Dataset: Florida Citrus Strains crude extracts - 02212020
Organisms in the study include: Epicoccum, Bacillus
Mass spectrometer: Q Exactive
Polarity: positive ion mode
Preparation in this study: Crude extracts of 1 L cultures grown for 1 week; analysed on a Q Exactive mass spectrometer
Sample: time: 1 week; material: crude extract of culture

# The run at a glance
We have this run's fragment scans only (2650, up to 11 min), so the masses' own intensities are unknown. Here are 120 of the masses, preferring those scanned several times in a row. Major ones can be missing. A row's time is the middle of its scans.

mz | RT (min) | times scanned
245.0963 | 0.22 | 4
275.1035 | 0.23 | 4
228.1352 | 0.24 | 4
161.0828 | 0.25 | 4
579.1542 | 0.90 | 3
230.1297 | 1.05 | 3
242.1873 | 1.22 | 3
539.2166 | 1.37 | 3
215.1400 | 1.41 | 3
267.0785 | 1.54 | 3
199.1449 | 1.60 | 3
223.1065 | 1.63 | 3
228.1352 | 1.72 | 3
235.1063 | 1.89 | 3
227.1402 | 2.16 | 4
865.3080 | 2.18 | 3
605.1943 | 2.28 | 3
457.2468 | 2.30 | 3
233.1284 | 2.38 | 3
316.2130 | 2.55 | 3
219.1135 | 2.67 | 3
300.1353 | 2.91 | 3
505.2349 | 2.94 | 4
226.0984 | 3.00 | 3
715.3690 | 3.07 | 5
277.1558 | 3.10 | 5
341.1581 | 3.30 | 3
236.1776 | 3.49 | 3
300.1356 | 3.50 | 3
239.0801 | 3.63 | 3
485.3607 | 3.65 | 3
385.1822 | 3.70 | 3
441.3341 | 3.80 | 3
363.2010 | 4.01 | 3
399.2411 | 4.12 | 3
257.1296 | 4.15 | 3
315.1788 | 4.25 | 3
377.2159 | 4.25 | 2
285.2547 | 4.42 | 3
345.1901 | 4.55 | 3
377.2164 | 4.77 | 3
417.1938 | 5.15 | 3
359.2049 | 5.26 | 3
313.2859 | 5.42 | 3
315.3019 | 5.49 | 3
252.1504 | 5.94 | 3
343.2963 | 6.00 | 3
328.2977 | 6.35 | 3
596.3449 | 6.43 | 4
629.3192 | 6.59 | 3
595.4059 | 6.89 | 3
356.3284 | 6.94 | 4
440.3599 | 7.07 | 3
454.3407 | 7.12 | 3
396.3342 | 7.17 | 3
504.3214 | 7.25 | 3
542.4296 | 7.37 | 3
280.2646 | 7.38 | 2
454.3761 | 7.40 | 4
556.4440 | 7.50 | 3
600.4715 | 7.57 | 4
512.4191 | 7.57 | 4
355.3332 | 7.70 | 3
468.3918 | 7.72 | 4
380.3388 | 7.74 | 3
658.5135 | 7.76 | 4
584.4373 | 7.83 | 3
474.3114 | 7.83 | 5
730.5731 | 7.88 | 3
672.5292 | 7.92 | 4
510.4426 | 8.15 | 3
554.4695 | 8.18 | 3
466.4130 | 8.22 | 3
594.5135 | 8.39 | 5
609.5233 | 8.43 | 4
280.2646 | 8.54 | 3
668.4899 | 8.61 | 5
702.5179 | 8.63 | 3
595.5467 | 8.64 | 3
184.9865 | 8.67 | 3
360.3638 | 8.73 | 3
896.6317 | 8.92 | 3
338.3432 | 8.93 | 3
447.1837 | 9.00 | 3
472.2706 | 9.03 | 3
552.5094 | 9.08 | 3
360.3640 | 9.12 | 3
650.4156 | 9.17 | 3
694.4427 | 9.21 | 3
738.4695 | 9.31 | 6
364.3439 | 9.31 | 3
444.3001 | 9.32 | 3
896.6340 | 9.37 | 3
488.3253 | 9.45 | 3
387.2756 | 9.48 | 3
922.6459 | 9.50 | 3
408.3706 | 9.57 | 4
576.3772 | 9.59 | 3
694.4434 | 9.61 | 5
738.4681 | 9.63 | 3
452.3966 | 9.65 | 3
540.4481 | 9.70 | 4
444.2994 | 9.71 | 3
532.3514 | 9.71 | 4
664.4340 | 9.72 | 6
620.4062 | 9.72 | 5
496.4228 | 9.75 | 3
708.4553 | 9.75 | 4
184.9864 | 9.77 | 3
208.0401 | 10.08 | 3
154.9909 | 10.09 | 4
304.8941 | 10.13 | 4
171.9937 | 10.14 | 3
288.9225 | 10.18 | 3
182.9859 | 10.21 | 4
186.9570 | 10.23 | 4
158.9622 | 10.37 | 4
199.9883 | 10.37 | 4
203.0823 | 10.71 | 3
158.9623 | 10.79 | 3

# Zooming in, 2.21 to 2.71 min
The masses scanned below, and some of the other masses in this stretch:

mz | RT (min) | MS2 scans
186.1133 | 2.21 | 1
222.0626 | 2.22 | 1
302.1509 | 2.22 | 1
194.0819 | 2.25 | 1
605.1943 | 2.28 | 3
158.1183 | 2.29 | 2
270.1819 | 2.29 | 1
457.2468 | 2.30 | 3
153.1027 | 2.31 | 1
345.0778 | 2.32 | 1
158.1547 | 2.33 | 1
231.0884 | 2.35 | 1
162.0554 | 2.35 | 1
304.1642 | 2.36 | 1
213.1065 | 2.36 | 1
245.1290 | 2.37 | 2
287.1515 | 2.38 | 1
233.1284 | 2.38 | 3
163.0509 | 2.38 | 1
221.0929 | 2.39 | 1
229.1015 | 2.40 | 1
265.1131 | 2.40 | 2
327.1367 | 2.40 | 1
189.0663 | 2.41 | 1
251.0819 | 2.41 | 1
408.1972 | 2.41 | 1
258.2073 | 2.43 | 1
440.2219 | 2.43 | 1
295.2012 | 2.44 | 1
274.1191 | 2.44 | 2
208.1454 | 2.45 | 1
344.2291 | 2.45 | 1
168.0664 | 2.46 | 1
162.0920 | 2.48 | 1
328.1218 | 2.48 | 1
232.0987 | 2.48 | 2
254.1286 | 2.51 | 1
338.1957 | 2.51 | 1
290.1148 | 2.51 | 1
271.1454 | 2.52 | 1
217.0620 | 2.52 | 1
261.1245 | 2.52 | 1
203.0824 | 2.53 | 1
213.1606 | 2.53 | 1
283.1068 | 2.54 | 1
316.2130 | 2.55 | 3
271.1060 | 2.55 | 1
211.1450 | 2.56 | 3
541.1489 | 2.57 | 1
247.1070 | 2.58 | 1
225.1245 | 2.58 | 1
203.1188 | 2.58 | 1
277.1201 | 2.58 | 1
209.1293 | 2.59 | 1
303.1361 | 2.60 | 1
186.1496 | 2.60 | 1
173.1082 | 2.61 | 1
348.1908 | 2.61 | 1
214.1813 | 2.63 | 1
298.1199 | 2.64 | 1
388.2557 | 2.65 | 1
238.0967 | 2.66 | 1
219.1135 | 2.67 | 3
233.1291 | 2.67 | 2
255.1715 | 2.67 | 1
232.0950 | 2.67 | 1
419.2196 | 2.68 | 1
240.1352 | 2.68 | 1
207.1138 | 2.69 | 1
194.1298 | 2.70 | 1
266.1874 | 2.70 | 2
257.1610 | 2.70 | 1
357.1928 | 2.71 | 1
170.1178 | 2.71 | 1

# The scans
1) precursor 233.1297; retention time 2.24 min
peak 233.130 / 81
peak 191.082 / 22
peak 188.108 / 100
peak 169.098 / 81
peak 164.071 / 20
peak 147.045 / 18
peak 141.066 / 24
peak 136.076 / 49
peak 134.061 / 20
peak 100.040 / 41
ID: Ion formula probably C13H17N2O2+. This scan alone may not settle the call. (p = 0.76).
Fragment ions: 233.130 = C13H17N2O2+ precursor; 191.082 = C10H11N2O2+ (loss of C3H6); 188.108 = C12H14NO+ (loss of CH3NO); 169.098 = C8H13N2O2+ (loss of C5H4); 164.071 = C9H10NO2+ (loss of C4H7N); 147.045 = C9H7O2+ (loss of C4H10N2); 141.066 = C6H9N2O2+ (loss of C7H8); 136.076 = C8H10NO+ (loss of C5H7NO); 134.061 = C8H8NO+ (loss of C5H9NO); 100.040 = C4H6NO2+

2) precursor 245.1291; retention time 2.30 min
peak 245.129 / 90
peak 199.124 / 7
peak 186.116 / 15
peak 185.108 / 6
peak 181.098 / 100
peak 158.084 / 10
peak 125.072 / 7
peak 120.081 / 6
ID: Composition C14H17N2O2+; not identified further. (p = 1.00).
Fragment ions: 245.129 = C14H17N2O2+ precursor; 199.124 = C13H15N2+ (loss of CH2O2); 186.116 = C12H14N2+•; 185.108 = C12H13N2+ (loss of C2H4O2); 181.098 = C9H13N2O2+ (loss of C5H4); 125.072 = C6H9N2O+; 120.081 = C8H10N+

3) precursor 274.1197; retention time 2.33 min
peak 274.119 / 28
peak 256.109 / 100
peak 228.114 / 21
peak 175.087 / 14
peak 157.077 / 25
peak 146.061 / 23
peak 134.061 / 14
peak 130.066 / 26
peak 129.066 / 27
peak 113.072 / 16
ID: [M+H]+ of C14H15N3O3; a weak lead is CC1NC(=O)C2CC3(O)c4ccccc4NC3N2C1=O or something close to it. (p = 0.50).
Fragment ions: 274.119 = C14H16N3O3+ precursor; 256.109 = C14H14N3O2+ (loss of H2O); 228.114 = C13H14N3O+ (loss of CH2O2); 175.087 = C10H11N2O+ (loss of C4H5NO2); 157.077 = C10H9N2+; 146.061 = C9H8NO+; 134.061 = C8H8NO+; 130.066 = C9H8N+; 129.066 = C5H9N2O2+; 113.072 = C5H9N2O+
Chance of each structure for C14H15N3O3 [M+H]+: CC1NC(=O)C2CC3(O)c4ccccc4NC3N2C1=O 0.32; not listed 0.68

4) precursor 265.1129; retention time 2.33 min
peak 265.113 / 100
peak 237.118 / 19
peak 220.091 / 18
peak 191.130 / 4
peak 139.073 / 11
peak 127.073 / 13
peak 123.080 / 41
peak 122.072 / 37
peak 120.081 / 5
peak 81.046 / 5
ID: Composition C12H17N4OS+; not identified further. (p = 0.93).
Fragment ions: 265.113 = C12H17N4OS+ precursor; 237.118 = C11H17N4S+ (loss of CO); 220.091 = C11H14N3S+ (loss of CH3NO); 191.130 = C10H15N4+ (loss of C2H2OS); 123.080 = C6H9N3+•; 122.072 = C6H8N3+; 120.081 = C8H10N+; 81.046 = C4H5N2+

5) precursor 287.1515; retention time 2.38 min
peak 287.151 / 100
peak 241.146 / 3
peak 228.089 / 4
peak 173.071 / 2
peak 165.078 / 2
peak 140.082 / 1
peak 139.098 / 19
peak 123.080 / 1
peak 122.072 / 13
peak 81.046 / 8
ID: C15H19N4O2+; most likely C15H18N4O2 as [M+H]+. No structure assigned. (p = 0.94).
Fragment ions: 287.151 = C15H19N4O2+ precursor; 241.146 = C14H17N4+ (loss of CH2O2); 173.071 = C10H9N2O+; 165.078 = C7H9N4O+; 140.082 = C6H10N3O+; 139.098 = C6H11N4+; 122.072 = C6H8N3+; 81.046 = C4H5N2+
Chance of each structure for C15H18N4O2 [M+H]+: Cc1ncc(CNC(=O)C(O)Cc2ccccc2)c(N)n1 (in silico) 0.23; not listed 0.77

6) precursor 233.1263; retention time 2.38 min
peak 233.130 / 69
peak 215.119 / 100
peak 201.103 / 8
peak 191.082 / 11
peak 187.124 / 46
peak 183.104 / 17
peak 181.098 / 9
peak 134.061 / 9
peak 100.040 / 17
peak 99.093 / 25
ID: By mass alone: 100.040 C4H6NO2+, 99.093 C5H11N2+. Formula: undetermined. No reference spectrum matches.

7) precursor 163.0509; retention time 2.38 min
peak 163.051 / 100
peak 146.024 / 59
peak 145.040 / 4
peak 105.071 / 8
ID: Tentatively Benzoyleneurea, Oc1nc(O)c2ccccc2n1 (C8H6N2O2, [M+H]+). (p = 0.66).
Fragment ions: 163.051 = C8H7N2O2+ precursor; 145.040 = C8H5N2O+ (loss of H2O)
Chance of each structure for C8H6N2O2 [M+H]+: Benzoyleneurea, Oc1nc(O)c2ccccc2n1 0.66; 5-hydroxy-1H-quinazolin-2-one, O=c1ncc2c(O)cccc2[nH]1 0.04; not listed 0.30

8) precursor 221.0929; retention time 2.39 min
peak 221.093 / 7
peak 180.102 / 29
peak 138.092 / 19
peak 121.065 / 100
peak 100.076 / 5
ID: Composition C11H13N2O3+; not identified further. (p = 0.97).
Fragment ions: 221.093 = C11H13N2O3+ precursor; 138.092 = C8H12NO+ (loss of C3HNO2); 121.065 = C8H9O+; 100.076 = C5H10NO+

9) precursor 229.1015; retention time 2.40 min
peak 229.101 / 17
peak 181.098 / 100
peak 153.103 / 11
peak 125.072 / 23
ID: Composition C10H17N2O2S+; not identified further. (p = 1.00).
Fragment ions: 229.101 = C10H17N2O2S+ precursor; 181.098 = C9H13N2O2+ (loss of CH4S); 153.103 = C8H13N2O+ (loss of C2H4OS); 125.072 = C6H9N2O+

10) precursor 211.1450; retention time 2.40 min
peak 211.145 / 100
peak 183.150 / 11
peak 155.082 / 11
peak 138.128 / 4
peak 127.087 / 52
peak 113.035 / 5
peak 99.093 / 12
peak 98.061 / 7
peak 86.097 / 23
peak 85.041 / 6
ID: Composition C11H19N2O2+; not identified further. (p = 1.00).
Fragment ions: 211.145 = C11H19N2O2+ precursor; 183.150 = C10H19N2O+ (loss of CO); 155.082 = C7H11N2O2+ (loss of C4H8); 138.128 = C9H16N+ (loss of C2H3NO2); 127.087 = C6H11N2O+ (loss of C5H8O); 113.035 = C4H5N2O2+ (loss of C7H14); 99.093 = C5H11N2+; 98.061 = C5H8NO+; 86.097 = C5H12N+; 85.041 = C3H5N2O+

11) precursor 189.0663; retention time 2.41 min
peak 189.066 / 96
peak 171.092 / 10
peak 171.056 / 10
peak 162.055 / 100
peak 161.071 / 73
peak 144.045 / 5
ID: Composition C10H9N2O2+; not identified further. (p = 0.99).
Fragment ions: 189.066 = C10H9N2O2+ precursor; 171.056 = C10H7N2O+ (loss of H2O); 162.055 = C9H8NO2+ (loss of HCN); 161.071 = C9H9N2O+ (loss of CO); 144.045 = C9H6NO+ (loss of CH3NO)

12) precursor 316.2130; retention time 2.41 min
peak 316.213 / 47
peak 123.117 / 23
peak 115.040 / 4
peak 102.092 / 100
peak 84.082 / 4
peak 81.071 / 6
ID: C16H30NO5+; most likely C16H29NO5 as [M+H]+. No structure assigned. (p = 0.91).
Fragment ions: 316.213 = C16H30NO5+ precursor; 123.117 = C9H15+; 115.040 = C5H7O3+; 102.092 = C5H12NO+; 84.082 = C5H10N+; 81.071 = C6H9+
Chance of each structure for C16H29NO5 [M+H]+: COC(=O)CCC(=O)OCCN1C(C)(C)CC(O)CC1(C)C 0.11; CC1(C)CC(OC(=O)CCCC(=O)O)CC(C)(C)N1CCO (in silico) 0.03; COC(=O)CCC(=O)OC1CC(C)(C)N(CCO)C(C)(C)C1 (in silico) 0.03; not listed 0.83

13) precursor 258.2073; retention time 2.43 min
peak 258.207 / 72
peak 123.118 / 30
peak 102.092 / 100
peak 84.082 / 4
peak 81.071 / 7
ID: C14H28NO3+; most likely C14H27NO3 as [M+H]+. No structure assigned. (p = 0.76).
Fragment ions: 258.207 = C14H28NO3+ precursor; 123.118 = C9H15+; 102.092 = C5H12NO+; 84.082 = C5H10N+; 81.071 = C6H9+
Chance of each structure for C14H27NO3 [M+H]+: CCC(=O)OC1CC(C)(C)N(CCO)C(C)(C)C1 (in silico) 0.06; CCOC(=O)C1CC(C)(C)N(CCO)C(C)(C)C1 0.06; not listed 0.88

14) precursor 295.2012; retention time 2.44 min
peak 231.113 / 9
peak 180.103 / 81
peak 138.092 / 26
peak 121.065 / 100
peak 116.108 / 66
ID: By mass alone: 138.092 C8H12NO+, 121.065 C8H9O+, 116.108 C6H14NO+. Formula: undetermined. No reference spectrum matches.

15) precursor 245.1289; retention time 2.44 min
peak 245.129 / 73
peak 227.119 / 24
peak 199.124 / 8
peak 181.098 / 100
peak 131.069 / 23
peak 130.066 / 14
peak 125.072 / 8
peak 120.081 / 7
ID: Composition C14H17N2O2+; not identified further. (p = 1.00). Likely class: Carboxylic acids and derivatives.
Fragment ions: 245.129 = C14H17N2O2+ precursor; 227.119 = C14H15N2O+ (loss of H2O); 199.124 = C13H15N2+ (loss of CH2O2); 181.098 = C9H13N2O2+ (loss of C5H4); 130.066 = C9H8N+; 125.072 = C6H9N2O+; 120.081 = C8H10N+

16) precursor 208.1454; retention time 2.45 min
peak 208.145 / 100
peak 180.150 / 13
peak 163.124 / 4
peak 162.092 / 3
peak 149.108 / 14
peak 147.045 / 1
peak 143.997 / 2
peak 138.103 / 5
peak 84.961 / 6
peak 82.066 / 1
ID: Ion formula probably C11H18N3O+. (p = 0.64).
Fragment ions: 208.145 = C11H18N3O+ precursor; 180.150 = C10H18N3+ (loss of CO); 163.124 = C10H15N2+ (loss of CH3NO); 162.092 = C10H12NO+ (loss of CH6N2); 149.108 = C9H13N2+ (loss of C2H5NO); 138.103 = C7H12N3+ (loss of C4H6O); 82.066 = C5H8N+

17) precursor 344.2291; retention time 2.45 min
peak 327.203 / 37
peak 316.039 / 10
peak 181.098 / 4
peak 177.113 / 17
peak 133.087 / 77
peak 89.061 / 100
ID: C14H30O8, seen as [M+NH4]+; assigned to heptaethylene glycol, OCCOCCOCCOCCOCCOCCOCCO. (p = 0.95). Likely class: Organooxygen compounds.
Fragment ions: 327.203 = C14H31O8+ (loss of NH3); 177.113 = C8H17O4+; 133.087 = C6H13O3+; 89.061 = C4H9O2+
Chance of each structure for C14H30O8 [M+NH4]+: heptaethylene glycol, OCCOCCOCCOCCOCCOCCOCCO 0.95; not listed 0.05

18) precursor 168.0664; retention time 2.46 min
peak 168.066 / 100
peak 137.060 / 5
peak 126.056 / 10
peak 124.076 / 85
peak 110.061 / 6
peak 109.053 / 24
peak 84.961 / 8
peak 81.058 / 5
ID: C8H10NO3+; most likely C8H9NO3 as [M+H]+. No structure assigned. (p = 0.84).
Fragment ions: 168.066 = C8H10NO3+ precursor; 126.056 = C6H8NO2+ (loss of C2H2O); 124.076 = C7H10NO+ (loss of CO2); 110.061 = C6H8NO+ (loss of C2H2O2); 109.053 = C6H7NO+•

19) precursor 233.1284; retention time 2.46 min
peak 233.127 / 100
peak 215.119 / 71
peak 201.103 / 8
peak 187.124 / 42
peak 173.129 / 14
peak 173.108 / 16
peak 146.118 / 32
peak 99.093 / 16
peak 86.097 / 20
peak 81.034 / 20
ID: Mass differences fit H2O to 215.119, CH4O to 201.103, CH2O2 to 187.124, C2H4O2 to 173.108. By mass alone: 173.108 C11H13N2+, 99.093 C5H11N2+, 86.097 C5H12N+, 81.034 C5H5O+. Often a marker: 86.097 (leucine or isoleucine immonium); isomers are possible. Formula: undetermined. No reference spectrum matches.

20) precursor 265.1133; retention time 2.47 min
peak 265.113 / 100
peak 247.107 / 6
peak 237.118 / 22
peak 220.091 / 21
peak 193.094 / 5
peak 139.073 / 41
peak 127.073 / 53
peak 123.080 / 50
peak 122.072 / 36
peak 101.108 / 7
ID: Ion formula probably C12H17N4OS+. (p = 0.55).
Fragment ions: 265.113 = C12H17N4OS+ precursor; 237.118 = C11H17N4S+ (loss of CO); 220.091 = C11H14N3S+ (loss of CH3NO); 123.080 = C6H9N3+•; 122.072 = C6H8N3+; 101.108 = C5H13N2+

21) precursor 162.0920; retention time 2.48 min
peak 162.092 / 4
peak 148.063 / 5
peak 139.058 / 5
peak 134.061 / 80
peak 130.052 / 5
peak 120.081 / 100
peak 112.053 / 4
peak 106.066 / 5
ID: Composition C10H12NO+; not identified further. (p = 0.99).
Fragment ions: 162.092 = C10H12NO+ precursor; 134.061 = C8H8NO+ (loss of C2H4); 120.081 = C8H10N+ (loss of C2H2O); 106.066 = C7H8N+ (loss of C3H4O)

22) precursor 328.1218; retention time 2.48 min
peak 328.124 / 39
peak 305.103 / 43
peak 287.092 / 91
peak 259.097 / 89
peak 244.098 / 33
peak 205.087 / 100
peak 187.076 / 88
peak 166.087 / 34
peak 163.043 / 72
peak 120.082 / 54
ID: By mass alone: 120.082 C8H10N+. Often a marker: 120.082 (phenylalanine immonium); isomers are possible. Formula: undetermined. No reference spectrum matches.

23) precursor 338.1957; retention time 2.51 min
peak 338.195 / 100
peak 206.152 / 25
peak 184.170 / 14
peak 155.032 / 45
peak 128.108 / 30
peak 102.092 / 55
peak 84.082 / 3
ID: Comes out with scan 12, and the two masses fit one molecule, C16H29NO5, as [M+H]+ there and [M+Na]+ here. The ion is then C16H29NNaO5+.
Fragment ions: 338.195 = C16H29NNaO5+ precursor; 206.152 = C11H21NNaO+; 184.170 = C11H22NO+; 155.032 = C5H8NaO4+; 128.108 = C7H14NO+; 102.092 = C5H12NO+; 84.082 = C5H10N+
Chance of each structure for C16H29NO5 [M+Na]+: COC(=O)CCC(=O)OC1CC(C)(C)N(CCO)C(C)(C)C1 (in silico) 0.12; not listed 0.88

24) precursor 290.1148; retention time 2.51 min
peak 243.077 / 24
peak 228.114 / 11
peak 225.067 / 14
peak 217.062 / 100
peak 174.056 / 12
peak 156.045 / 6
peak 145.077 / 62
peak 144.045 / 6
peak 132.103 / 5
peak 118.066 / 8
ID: C14H16N3O4+; most likely C14H15N3O4 as [M+H]+. No structure assigned. (p = 0.82).
Fragment ions: 243.077 = C13H11N2O3+ (loss of CH5NO); 228.114 = C13H14N3O+ (loss of CH2O3); 225.067 = C13H9N2O2+; 217.062 = C11H9N2O3+ (loss of C3H7NO); 174.056 = C10H8NO2+; 156.045 = C10H6NO+; 145.077 = C9H9N2+; 144.045 = C9H6NO+; 118.066 = C8H8N+

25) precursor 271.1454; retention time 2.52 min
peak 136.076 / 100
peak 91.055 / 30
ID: Ion formula probably C16H19N2O2+. (p = 0.87).
Fragment ions: 136.076 = C8H10NO+; 91.055 = C7H7+

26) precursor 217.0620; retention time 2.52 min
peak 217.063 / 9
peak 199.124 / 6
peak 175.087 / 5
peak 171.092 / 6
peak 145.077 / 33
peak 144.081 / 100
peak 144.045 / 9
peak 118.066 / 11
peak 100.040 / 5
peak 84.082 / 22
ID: By mass alone: 145.077 C9H9N2+, 118.066 C8H8N+. Formula: undetermined. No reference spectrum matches.

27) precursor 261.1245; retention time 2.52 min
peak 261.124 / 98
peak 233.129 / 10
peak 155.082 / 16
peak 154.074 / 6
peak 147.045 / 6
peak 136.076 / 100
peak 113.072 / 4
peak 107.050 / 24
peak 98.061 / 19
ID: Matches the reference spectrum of cyclo(tyrosyl-prolyl). Formula C14H16N2O3, ion [M+H]+, structure c1cc(CC2NC(=O)C3CCCN3C2=O)ccc1O.
Fragment ions: 261.124 = C14H17N2O3+ precursor; 233.129 = C13H17N2O2+ (loss of CO); 155.082 = C7H11N2O2+; 147.045 = C9H7O2+; 136.076 = C8H10NO+ tyrosine immonium; 113.072 = C5H9N2O+; 107.050 = C7H7O+ hydroxybenzyl; 98.061 = C5H8NO+

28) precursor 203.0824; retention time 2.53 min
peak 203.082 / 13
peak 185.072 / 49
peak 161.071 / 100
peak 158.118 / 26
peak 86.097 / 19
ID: C11H11N2O2+; most likely C11H10N2O2 as [M+H]+. No structure assigned. (p = 0.96).
Fragment ions: 203.082 = C11H11N2O2+ precursor; 185.072 = C11H9N2O+ (loss of H2O); 161.071 = C9H9N2O+ (loss of C2H2O)
Chance of each structure for C11H10N2O2 [M+H]+: N-(4-oxo-1H-quinolin-3-yl)acetamide, CC(=O)Nc1c[nH]c2ccccc2c1=O 0.13; not listed 0.87

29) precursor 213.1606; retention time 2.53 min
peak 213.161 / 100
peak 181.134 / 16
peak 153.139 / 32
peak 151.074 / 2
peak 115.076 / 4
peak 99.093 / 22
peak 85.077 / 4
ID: Composition C11H21N2O2+; not identified further. (p = 0.99).
Fragment ions: 213.161 = C11H21N2O2+ precursor; 181.134 = C10H17N2O+ (loss of CH4O); 153.139 = C9H17N2+ (loss of C2H4O2); 115.076 = C6H11O2+ (loss of C5H10N2); 99.093 = C5H11N2+; 85.077 = C4H9N2+

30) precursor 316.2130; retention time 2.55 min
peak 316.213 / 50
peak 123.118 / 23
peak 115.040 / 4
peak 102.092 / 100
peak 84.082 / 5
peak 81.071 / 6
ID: C16H30NO5+; most likely C16H29NO5 as [M+H]+. No structure assigned. (p = 0.91).
Fragment ions: 316.213 = C16H30NO5+ precursor; 123.118 = C9H15+; 115.040 = C5H7O3+; 102.092 = C5H12NO+; 84.082 = C5H10N+; 81.071 = C6H9+
Chance of each structure for C16H29NO5 [M+H]+: COC(=O)CCC(=O)OCCN1C(C)(C)CC(O)CC1(C)C 0.11; CC1(C)CC(OC(=O)CCCC(=O)O)CC(C)(C)N1CCO (in silico) 0.03; COC(=O)CCC(=O)OC1CC(C)(C)N(CCO)C(C)(C)C1 (in silico) 0.03; not listed 0.83

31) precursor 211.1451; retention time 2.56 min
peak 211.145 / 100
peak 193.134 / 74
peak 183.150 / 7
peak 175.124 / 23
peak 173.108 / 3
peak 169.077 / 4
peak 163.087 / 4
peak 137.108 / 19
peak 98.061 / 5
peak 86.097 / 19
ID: C11H19N2O2+; most likely C11H18N2O2 as [M+H]+. No structure assigned. (p = 0.95).
Fragment ions: 211.145 = C11H19N2O2+ precursor; 193.134 = C11H17N2O+ (loss of H2O); 183.150 = C10H19N2O+ (loss of CO); 175.124 = C11H15N2+ (loss of 2 H2O); 163.087 = C9H11N2O+; 137.108 = C8H13N2+ (loss of C3H6O2); 98.061 = C5H8NO+; 86.097 = C5H12N+
Chance of each structure for C11H18N2O2 [M+H]+: Cyclo(proline-leucine), CC(C)CC1NC(=O)C2CCCN2C1=O 0.16; not listed 0.84

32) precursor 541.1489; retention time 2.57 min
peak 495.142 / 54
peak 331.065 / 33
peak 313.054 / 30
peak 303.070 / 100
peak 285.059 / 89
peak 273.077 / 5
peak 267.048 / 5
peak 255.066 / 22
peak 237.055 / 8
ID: Ranked ion formulas (unconfirmed): C27H29N2O6S2+, score 0.20. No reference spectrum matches.

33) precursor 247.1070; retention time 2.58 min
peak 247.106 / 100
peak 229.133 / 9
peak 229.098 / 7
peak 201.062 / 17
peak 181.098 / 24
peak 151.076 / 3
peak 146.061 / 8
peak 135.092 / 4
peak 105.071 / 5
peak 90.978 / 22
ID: Composition C11H16N2NaO3+; not identified further. Another ion of the same compound would help confirm this.

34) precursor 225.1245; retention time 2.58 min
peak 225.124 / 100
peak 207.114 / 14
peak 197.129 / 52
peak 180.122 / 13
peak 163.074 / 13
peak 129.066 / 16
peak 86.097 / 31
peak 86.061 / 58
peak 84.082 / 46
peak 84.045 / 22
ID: Composition C11H17N2O3+; not identified further. (p = 0.99).
Fragment ions: 225.124 = C11H17N2O3+ precursor; 207.114 = C11H15N2O2+ (loss of H2O); 197.129 = C10H17N2O2+ (loss of CO); 129.066 = C5H9N2O2+ (loss of C6H8O); 86.097 = C5H12N+; 86.061 = C4H8NO+; 84.082 = C5H10N+; 84.045 = C4H6NO+

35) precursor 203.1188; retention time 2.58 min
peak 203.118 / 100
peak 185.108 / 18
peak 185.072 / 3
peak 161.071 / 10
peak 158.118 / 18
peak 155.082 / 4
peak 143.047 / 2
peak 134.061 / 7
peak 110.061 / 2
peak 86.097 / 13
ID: Composition C12H15N2O+; not identified further.

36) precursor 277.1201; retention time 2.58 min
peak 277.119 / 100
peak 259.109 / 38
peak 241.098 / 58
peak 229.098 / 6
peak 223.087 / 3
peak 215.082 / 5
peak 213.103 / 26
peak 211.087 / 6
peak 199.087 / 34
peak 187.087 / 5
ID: C14H17N2O4+; most likely C14H16N2O4 as [M+H]+. No structure assigned. (p = 0.79).
Fragment ions: 277.119 = C14H17N2O4+ precursor; 259.109 = C14H15N2O3+ (loss of H2O); 241.098 = C14H13N2O2+ (loss of 2 H2O); 229.098 = C13H13N2O2+ (loss of CH4O2); 223.087 = C14H11N2O+ (loss of 3 H2O); 215.082 = C12H11N2O2+ (loss of C2H6O2); 213.103 = C13H13N2O+ (loss of CH2O2 + H2O); 211.087 = C13H11N2O+; 199.087 = C12H11N2O+ (loss of C2H6O3); 187.087 = C11H11N2O+ (loss of C3H6O3)

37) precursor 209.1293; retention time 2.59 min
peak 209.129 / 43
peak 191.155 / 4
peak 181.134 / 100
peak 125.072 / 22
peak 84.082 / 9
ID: Composition C11H17N2O2+; not identified further. Another ion of the same compound would help confirm this. (p = 0.93).
Fragment ions: 209.129 = C11H17N2O2+ precursor; 181.134 = C10H17N2O+ (loss of CO); 125.072 = C6H9N2O+ (loss of C5H8O); 84.082 = C5H10N+

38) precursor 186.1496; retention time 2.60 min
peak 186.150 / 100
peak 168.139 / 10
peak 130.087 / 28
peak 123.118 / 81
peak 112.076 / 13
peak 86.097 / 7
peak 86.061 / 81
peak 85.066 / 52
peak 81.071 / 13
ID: Composition C10H20NO2+; not identified further. (p = 1.00).
Fragment ions: 186.150 = C10H20NO2+ precursor; 168.139 = C10H18NO+ (loss of H2O); 130.087 = C6H12NO2+ (loss of C4H8); 123.118 = C9H15+ (loss of CH5NO2); 112.076 = C6H10NO+ (loss of C4H10O); 86.097 = C5H12N+; 86.061 = C4H8NO+; 85.066 = C5H9O+; 81.071 = C6H9+

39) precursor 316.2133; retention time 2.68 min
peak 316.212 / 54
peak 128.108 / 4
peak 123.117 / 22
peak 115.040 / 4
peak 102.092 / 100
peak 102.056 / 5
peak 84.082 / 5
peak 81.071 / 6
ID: C16H30NO5+; most likely C16H29NO5 as [M+H]+. No structure assigned. (p = 0.90). Likely class: Fatty Acyls.
Fragment ions: 316.212 = C16H30NO5+ precursor; 128.108 = C7H14NO+; 123.117 = C9H15+; 115.040 = C5H7O3+; 102.092 = C5H12NO+; 102.056 = C4H8NO2+; 84.082 = C5H10N+; 81.071 = C6H9+
Chance of each structure for C16H29NO5 [M+H]+: COC(=O)CCC(=O)OCCN1C(C)(C)CC(O)CC1(C)C 0.11; CC1(C)CC(OC(=O)CCCC(=O)O)CC(C)(C)N1CCO (in silico) 0.03; COC(=O)CCC(=O)OC1CC(C)(C)N(CCO)C(C)(C)C1 (in silico) 0.03; not listed 0.83

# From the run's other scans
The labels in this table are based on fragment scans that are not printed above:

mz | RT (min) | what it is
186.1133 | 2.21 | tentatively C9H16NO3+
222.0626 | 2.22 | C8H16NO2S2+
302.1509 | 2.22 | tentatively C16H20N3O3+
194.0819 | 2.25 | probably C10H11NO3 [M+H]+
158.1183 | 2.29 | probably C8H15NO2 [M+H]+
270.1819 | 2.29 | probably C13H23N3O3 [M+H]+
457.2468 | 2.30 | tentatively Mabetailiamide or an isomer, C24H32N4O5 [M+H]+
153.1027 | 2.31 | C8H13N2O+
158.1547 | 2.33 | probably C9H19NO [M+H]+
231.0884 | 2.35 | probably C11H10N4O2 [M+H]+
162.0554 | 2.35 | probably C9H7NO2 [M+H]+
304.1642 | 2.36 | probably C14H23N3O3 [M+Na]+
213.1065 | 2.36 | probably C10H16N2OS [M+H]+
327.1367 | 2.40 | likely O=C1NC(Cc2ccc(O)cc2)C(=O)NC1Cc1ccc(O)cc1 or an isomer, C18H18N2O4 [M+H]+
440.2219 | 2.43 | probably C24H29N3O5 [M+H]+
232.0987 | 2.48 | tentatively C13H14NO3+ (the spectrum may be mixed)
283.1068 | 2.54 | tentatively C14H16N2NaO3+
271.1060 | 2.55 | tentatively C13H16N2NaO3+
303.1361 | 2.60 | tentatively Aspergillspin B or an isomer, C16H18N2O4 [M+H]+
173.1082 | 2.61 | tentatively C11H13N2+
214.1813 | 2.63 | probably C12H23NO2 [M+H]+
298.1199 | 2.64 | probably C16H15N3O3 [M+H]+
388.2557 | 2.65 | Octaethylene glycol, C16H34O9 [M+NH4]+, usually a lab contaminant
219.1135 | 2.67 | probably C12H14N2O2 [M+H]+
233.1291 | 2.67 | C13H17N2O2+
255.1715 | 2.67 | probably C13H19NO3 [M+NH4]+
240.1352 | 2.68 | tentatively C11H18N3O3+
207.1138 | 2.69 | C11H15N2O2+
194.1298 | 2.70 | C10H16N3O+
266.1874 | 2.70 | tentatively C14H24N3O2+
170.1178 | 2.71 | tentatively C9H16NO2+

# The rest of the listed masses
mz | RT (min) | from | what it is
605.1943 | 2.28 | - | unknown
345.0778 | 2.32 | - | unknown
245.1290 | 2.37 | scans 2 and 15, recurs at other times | C14H17N2O2+ (perhaps background, or a peak's tail)
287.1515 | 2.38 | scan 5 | probably C15H18N4O2 [M+H]+
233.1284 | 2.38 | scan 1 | tentatively C13H17N2O2+
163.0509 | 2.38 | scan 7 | tentatively Benzoyleneurea, C8H6N2O2 [M+H]+
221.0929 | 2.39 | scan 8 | C11H13N2O3+
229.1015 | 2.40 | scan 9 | C10H17N2O2S+
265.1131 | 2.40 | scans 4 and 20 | C12H17N4OS+
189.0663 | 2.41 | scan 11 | C10H9N2O2+
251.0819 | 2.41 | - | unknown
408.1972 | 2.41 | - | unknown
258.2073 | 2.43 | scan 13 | probably C14H27NO3 [M+H]+
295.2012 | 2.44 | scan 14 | unknown
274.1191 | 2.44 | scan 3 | tentatively CC1NC(=O)C2CC3(O)c4ccccc4NC3N2C1=O or an isomer, C14H15N3O3 [M+H]+
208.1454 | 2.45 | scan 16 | tentatively C11H18N3O+
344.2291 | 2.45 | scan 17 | heptaethylene glycol, C14H30O8 [M+NH4]+, usually a lab contaminant
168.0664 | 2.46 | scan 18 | probably C8H9NO3 [M+H]+
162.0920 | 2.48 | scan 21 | C10H12NO+
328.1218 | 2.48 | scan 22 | unknown
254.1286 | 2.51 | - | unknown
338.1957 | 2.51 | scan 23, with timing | probably [M+Na]+ of the molecule that gives 316.2130 (C16H29NO5)
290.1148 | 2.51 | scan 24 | probably C14H15N3O4 [M+H]+
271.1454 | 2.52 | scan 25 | tentatively C16H19N2O2+
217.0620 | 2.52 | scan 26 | unknown
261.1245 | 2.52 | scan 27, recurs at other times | putatively cyclo(tyrosyl-prolyl), C14H16N2O3 [M+H]+ (perhaps background, or a peak's tail)
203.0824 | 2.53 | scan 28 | probably C11H10N2O2 [M+H]+
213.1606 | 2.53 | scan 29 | C11H21N2O2+
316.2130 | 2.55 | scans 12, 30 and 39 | probably C16H29NO5 [M+H]+
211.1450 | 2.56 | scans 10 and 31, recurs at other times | probably C11H18N2O2 [M+H]+ (perhaps background, or a peak's tail)
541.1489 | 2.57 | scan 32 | unknown
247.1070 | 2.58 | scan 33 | probably C11H16N2NaO3+
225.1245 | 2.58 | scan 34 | C11H17N2O3+
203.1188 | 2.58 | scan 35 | probably C12H15N2O+
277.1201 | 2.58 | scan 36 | probably C14H16N2O4 [M+H]+
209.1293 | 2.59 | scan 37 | probably C11H17N2O2+
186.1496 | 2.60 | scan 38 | C10H20NO2+
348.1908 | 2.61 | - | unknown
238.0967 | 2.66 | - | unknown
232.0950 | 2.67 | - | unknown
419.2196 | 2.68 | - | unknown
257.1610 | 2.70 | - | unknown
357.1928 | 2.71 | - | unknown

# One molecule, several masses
- At 2.55 min, 2 masses probably come from one molecule, C16H29NO5: 316.2130 [M+H]+ and 338.1957 [M+Na]+.